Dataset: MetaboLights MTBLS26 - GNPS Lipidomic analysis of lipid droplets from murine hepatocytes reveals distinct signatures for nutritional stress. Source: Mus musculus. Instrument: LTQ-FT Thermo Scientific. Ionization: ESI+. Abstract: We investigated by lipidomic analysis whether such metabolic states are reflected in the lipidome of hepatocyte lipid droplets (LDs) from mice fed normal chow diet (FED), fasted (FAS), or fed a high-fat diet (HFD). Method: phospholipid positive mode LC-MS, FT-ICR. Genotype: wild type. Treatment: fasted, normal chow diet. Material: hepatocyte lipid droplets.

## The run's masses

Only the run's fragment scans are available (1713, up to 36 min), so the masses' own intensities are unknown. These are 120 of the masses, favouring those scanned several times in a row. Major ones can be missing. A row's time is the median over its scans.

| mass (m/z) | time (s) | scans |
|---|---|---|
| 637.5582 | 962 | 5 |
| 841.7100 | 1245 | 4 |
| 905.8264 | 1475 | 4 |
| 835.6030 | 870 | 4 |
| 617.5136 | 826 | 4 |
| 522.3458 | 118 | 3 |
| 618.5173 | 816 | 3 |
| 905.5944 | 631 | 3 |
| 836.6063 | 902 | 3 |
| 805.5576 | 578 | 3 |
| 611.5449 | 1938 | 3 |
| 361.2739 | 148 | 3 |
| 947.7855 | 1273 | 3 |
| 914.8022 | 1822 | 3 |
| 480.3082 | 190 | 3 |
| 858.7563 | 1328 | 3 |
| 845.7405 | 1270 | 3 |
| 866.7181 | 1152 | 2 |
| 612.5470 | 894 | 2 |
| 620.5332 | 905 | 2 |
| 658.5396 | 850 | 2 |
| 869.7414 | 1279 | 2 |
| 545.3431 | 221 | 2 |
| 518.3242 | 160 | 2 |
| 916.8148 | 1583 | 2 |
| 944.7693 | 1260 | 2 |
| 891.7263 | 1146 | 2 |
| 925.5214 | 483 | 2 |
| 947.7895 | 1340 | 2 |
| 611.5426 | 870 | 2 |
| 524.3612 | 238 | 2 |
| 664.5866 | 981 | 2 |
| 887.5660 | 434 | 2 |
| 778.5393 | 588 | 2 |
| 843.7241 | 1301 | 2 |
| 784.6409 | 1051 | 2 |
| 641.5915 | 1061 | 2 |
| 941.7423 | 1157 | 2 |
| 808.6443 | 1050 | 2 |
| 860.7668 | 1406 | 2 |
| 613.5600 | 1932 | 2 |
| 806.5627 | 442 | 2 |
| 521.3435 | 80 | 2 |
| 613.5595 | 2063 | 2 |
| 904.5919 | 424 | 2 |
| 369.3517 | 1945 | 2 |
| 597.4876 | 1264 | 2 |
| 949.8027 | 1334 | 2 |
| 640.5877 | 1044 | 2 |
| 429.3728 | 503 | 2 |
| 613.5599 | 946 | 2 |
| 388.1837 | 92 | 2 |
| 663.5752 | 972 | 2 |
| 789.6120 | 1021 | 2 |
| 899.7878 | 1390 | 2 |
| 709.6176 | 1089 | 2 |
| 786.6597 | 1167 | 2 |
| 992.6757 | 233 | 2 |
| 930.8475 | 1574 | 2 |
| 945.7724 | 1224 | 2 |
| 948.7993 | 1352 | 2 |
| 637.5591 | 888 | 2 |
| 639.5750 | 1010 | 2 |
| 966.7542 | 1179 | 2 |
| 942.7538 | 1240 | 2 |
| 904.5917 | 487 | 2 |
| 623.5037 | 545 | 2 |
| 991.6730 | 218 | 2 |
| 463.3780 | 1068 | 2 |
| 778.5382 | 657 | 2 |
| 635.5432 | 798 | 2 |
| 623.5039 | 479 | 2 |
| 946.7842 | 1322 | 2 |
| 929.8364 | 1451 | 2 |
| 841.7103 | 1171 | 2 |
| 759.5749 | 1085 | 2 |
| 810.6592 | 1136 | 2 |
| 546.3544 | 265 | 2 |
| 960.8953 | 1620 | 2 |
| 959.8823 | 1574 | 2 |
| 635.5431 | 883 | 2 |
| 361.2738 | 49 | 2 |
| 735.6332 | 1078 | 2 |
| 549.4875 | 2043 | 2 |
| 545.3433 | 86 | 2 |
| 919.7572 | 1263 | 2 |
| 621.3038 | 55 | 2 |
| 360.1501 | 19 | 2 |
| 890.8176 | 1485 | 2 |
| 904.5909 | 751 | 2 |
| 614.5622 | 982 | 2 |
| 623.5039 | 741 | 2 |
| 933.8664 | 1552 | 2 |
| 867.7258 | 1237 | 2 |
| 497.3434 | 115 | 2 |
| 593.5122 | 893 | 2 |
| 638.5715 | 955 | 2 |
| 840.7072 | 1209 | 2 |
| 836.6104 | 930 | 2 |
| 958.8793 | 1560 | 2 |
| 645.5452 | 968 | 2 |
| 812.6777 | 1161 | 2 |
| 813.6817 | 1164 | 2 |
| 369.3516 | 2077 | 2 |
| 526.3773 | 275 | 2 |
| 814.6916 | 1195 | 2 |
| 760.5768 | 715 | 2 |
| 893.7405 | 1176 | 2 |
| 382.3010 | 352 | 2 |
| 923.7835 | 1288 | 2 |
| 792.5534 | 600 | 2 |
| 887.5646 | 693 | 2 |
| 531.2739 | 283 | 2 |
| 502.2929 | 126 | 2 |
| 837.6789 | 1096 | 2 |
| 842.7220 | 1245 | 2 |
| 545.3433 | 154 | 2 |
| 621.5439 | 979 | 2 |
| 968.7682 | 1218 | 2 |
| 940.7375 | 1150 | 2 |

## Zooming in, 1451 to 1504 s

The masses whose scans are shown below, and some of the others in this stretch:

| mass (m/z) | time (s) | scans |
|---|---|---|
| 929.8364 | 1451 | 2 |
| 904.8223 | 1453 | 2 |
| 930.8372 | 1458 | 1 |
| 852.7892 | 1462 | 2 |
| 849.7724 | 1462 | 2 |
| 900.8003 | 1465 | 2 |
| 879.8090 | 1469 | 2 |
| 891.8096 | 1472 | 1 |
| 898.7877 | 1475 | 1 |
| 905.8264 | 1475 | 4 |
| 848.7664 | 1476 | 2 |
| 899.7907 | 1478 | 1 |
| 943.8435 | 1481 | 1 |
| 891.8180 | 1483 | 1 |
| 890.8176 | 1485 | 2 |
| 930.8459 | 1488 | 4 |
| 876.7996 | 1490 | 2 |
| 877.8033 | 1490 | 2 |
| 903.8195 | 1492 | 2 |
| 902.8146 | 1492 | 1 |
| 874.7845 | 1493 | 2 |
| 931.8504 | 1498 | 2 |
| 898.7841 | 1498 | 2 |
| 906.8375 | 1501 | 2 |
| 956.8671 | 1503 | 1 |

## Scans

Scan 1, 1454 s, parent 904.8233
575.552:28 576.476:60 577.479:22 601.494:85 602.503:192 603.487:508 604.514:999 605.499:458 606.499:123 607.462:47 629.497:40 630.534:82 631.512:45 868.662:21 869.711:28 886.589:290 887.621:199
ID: Tentative composition C57H108NO6+. What was isolated is the M+2 isotope of that ion.

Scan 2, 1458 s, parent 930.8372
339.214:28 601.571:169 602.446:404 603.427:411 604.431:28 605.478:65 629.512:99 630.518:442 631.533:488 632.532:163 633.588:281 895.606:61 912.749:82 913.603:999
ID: Tentative composition C59H110NO6+. What was isolated is the M+2 isotope of that ion.

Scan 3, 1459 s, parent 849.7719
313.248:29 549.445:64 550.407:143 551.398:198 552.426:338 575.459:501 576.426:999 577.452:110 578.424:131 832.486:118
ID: Tentative composition C53H102NO6+. What was isolated is the M+1 isotope of that ion.

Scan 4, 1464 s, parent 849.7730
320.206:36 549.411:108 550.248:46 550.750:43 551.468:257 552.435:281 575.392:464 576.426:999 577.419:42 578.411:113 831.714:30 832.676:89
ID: Tentative composition C53H102NO6+. What was isolated is the M+1 isotope of that ion.

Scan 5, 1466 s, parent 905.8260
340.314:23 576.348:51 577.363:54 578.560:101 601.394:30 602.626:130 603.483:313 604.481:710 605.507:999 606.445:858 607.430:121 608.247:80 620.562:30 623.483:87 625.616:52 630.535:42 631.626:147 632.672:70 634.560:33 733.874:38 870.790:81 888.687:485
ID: Tentative composition C56H109N2O6+. Another ion of the same compound would help confirm this. Some main peaks are unassigned, so the spectrum may be mixed.

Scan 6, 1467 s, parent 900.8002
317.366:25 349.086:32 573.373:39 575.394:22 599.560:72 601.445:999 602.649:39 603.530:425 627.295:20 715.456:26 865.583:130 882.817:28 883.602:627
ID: Tentative composition C57H106NO6+. Some main peaks are unassigned, so the spectrum may be mixed.

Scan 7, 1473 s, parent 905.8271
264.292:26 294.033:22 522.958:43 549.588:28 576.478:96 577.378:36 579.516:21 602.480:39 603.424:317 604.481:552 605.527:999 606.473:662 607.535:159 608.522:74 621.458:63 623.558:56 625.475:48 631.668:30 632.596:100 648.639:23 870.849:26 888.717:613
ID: Tentative composition C57H110NO6+. What was isolated is the M+1 isotope of that ion.

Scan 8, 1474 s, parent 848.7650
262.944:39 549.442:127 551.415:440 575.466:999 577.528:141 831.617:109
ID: Tentative composition C53H102NO6+. Some main peaks are unassigned, so the spectrum may be mixed.

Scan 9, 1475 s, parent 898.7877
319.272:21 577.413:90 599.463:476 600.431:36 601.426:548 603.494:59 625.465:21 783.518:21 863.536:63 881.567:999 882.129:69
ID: Tentative composition C57H104NO6+. A better scan would help confirm this. Some main peaks are unassigned, so the spectrum may be mixed.

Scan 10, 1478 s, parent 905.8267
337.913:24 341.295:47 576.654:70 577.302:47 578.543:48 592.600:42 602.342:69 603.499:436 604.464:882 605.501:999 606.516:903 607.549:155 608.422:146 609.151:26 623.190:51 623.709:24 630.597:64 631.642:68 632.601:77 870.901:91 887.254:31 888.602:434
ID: Tentative composition C57H110NO6+. What was isolated is the M+1 isotope of that ion.

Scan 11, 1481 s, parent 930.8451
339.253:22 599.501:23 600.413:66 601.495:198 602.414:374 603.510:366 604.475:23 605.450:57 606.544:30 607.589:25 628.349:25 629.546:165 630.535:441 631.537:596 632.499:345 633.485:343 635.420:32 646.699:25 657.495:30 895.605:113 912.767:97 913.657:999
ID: Tentative composition C59H112NO6+. Some main peaks are unassigned, so the spectrum may be mixed.

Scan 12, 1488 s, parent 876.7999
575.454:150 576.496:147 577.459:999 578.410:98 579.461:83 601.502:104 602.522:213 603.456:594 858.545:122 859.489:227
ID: Tentative composition C55H106NO6+. A better scan would help confirm this. Some main peaks are unassigned, so the spectrum may be mixed.

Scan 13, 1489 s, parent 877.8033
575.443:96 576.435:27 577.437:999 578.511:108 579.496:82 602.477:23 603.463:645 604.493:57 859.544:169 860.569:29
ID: Tentative composition C55H106NO6+. What was isolated is the M+1 isotope of that ion.

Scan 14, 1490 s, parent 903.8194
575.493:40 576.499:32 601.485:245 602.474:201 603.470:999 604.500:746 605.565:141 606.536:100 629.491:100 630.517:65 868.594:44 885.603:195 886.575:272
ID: Tentative composition C57H108NO6+. What was isolated is the M+1 isotope of that ion.

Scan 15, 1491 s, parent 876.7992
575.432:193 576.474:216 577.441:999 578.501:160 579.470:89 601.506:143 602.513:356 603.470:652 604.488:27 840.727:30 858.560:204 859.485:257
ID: Tentative composition C55H106NO6+. A better scan would help confirm this. Some main peaks are unassigned, so the spectrum may be mixed.

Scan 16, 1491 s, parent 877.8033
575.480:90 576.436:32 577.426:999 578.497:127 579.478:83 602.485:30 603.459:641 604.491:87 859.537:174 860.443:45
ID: Tentative composition C55H106NO6+. What was isolated is the M+1 isotope of that ion.

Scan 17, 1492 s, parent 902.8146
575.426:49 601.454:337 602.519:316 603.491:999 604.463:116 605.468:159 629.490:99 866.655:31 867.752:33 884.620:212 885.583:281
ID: Tentative composition C57H108NO6+.
Peak assignments:
602.519: C38H68NO4+

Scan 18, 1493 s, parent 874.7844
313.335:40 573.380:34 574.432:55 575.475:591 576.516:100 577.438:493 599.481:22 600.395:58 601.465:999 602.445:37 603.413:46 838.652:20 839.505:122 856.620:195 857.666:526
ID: Tentative composition C55H104NO6+. Some main peaks are unassigned, so the spectrum may be mixed.

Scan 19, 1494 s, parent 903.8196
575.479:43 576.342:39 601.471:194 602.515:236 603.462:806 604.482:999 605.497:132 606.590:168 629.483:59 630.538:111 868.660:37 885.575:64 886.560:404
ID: Tentative composition C57H108NO6+. What was isolated is the M+1 isotope of that ion.

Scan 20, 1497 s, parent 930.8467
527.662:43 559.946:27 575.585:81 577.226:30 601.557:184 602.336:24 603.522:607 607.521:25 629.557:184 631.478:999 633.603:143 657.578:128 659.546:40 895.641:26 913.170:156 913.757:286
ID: Composition C59H112NO6+; not identified further. Some main peaks are unassigned, so the spectrum may be mixed.

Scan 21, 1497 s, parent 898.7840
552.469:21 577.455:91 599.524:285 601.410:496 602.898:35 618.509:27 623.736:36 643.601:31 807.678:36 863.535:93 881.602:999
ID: Tentative composition C57H104NO6+. A better scan would help confirm this. Some main peaks are unassigned, so the spectrum may be mixed.

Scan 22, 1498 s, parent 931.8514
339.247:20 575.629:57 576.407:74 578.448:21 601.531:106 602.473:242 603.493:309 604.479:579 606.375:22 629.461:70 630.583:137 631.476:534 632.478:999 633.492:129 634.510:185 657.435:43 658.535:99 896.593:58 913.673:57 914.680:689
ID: Composition C59H112NO6+; not identified further. What was isolated is the M+1 isotope of that ion.

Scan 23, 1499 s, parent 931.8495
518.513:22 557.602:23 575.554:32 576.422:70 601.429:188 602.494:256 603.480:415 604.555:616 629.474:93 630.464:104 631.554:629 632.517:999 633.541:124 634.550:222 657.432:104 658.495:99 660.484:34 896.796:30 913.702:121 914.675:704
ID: Composition C59H112NO6+; not identified further. What was isolated is the M+1 isotope of that ion.

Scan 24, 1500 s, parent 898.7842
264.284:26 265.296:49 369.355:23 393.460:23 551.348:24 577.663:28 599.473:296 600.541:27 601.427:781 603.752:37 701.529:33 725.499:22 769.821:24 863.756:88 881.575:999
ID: Tentative composition C57H104NO6+. A better scan would help confirm this. Some main peaks are unassigned, so the spectrum may be mixed.

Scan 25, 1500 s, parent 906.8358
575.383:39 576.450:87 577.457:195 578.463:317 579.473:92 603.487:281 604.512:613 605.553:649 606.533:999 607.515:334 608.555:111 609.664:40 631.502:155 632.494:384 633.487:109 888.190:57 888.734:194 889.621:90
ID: Tentative composition C57H110NO6+. What was isolated is the M+2 isotope of that ion.

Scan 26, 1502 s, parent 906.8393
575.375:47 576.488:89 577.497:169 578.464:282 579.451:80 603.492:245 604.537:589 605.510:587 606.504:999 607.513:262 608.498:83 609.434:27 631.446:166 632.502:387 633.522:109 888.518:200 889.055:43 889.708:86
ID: Tentative composition C57H110NO6+. What was isolated is the M+2 isotope of that ion.

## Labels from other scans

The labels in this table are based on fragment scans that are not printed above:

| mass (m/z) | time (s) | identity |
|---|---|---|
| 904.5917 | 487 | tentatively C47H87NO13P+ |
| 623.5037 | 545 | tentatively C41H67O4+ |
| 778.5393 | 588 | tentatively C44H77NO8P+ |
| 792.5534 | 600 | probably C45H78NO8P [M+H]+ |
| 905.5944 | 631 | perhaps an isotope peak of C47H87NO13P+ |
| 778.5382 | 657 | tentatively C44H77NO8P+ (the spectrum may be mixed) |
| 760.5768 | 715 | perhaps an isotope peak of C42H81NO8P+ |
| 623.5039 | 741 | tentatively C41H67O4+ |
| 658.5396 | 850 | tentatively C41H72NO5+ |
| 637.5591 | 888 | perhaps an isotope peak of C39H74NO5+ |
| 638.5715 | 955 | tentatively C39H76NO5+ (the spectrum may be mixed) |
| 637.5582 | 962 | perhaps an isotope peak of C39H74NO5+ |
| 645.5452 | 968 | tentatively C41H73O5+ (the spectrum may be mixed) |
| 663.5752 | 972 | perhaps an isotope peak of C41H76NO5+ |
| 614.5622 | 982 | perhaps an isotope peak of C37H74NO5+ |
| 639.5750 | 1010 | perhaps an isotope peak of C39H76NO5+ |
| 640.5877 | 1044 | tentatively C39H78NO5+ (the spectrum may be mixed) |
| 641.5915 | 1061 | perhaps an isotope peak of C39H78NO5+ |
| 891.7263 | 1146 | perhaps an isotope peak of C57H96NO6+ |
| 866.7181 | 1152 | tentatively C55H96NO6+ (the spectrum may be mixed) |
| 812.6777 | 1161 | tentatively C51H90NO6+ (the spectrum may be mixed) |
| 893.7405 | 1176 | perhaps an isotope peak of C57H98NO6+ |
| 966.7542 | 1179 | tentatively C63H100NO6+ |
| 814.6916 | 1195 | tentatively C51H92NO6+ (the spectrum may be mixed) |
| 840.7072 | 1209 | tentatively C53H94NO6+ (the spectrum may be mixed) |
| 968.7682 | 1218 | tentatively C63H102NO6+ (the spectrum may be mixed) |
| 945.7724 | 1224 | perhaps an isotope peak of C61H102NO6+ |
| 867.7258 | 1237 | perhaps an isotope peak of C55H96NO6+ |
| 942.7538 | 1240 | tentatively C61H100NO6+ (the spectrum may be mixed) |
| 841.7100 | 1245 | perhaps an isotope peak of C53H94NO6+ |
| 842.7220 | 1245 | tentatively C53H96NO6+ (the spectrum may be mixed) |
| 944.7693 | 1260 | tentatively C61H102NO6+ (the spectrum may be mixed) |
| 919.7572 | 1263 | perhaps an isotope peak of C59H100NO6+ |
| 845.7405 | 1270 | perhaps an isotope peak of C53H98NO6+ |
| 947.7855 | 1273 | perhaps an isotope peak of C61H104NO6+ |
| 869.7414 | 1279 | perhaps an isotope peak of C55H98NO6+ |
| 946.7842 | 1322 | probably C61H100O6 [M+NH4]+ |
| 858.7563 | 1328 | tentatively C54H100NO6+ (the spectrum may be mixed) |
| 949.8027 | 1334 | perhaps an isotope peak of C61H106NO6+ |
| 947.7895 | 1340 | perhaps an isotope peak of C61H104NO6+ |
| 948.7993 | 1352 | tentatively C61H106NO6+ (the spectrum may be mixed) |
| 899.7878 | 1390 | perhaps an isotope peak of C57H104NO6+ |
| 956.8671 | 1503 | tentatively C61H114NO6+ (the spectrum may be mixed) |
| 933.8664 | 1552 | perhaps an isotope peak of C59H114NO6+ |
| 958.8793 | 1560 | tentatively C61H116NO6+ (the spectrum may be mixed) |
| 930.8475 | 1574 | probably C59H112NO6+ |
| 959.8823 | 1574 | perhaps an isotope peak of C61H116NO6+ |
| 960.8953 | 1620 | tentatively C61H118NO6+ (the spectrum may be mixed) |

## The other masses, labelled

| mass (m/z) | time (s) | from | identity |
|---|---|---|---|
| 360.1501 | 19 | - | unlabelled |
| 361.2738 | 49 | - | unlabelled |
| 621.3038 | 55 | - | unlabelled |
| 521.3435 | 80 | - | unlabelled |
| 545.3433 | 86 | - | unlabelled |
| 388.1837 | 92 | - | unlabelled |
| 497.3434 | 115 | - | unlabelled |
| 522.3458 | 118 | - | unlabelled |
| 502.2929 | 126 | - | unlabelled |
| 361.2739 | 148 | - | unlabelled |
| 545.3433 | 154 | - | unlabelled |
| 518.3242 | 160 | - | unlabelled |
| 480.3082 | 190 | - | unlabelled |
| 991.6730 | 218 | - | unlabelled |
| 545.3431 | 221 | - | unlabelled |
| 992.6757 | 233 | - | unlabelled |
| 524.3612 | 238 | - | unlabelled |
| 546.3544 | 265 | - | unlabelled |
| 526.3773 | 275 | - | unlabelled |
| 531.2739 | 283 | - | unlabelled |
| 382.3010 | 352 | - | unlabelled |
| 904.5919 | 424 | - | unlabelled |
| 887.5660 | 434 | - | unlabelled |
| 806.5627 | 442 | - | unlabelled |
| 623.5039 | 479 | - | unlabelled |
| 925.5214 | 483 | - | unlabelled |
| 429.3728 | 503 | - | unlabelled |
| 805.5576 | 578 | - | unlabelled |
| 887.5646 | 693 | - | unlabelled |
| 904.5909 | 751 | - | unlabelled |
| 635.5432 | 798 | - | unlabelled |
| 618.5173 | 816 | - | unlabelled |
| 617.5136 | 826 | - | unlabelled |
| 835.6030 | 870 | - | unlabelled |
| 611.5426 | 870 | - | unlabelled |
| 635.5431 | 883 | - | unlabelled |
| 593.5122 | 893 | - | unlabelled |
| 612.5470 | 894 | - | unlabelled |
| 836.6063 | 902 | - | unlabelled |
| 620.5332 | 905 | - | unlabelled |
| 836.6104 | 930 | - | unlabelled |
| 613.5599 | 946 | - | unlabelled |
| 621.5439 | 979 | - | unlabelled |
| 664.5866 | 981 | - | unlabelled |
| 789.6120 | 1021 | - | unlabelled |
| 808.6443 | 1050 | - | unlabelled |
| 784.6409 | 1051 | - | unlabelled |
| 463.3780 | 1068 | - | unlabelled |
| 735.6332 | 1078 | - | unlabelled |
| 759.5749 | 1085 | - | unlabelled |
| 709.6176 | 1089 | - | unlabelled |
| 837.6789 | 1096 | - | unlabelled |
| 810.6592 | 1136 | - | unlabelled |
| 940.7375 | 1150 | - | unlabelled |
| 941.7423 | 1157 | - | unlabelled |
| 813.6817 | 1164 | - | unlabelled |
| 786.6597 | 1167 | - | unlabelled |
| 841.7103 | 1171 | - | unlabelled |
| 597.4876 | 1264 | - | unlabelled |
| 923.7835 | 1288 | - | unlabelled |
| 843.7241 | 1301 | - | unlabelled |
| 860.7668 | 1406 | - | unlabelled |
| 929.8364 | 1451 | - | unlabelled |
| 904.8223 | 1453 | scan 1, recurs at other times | perhaps an isotope peak of C57H108NO6+ (perhaps background, or a peak's tail) |
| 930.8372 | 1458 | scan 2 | perhaps an isotope peak of C59H110NO6+ |
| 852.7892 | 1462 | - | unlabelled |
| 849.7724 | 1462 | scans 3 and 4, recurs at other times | perhaps an isotope peak of C53H102NO6+ (perhaps background, or a peak's tail) |
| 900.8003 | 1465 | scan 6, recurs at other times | tentatively C57H106NO6+ (the spectrum may be mixed) (perhaps background, or a peak's tail) |
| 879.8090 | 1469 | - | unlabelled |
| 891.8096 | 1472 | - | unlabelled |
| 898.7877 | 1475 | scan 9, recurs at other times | tentatively C57H104NO6+ (the spectrum may be mixed) (perhaps background, or a peak's tail) |
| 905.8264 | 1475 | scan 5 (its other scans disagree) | tentatively C56H109N2O6+ (the spectrum may be mixed) |
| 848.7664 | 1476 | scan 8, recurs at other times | tentatively C53H102NO6+ (the spectrum may be mixed) (perhaps background, or a peak's tail) |
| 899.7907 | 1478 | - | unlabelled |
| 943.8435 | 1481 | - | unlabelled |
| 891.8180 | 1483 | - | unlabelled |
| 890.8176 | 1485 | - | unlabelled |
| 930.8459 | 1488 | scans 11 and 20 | tentatively C59H112NO6+ (the spectrum may be mixed) |
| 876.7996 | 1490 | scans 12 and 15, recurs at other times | tentatively C55H106NO6+ (the spectrum may be mixed) (perhaps background, or a peak's tail) |
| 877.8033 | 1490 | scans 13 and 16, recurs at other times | perhaps an isotope peak of C55H106NO6+ (perhaps background, or a peak's tail) |
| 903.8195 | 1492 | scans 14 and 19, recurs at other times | perhaps an isotope peak of C57H108NO6+ (perhaps background, or a peak's tail) |
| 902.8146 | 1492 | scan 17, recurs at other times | tentatively C57H108NO6+ (perhaps background, or a peak's tail) |
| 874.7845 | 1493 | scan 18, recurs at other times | tentatively C55H104NO6+ (the spectrum may be mixed) (perhaps background, or a peak's tail) |
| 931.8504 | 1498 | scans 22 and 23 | perhaps an isotope peak of C59H112NO6+ |
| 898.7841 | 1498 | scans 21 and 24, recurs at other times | tentatively C57H104NO6+ (the spectrum may be mixed) (perhaps background, or a peak's tail) |
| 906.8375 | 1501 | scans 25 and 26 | perhaps an isotope peak of C57H110NO6+ |
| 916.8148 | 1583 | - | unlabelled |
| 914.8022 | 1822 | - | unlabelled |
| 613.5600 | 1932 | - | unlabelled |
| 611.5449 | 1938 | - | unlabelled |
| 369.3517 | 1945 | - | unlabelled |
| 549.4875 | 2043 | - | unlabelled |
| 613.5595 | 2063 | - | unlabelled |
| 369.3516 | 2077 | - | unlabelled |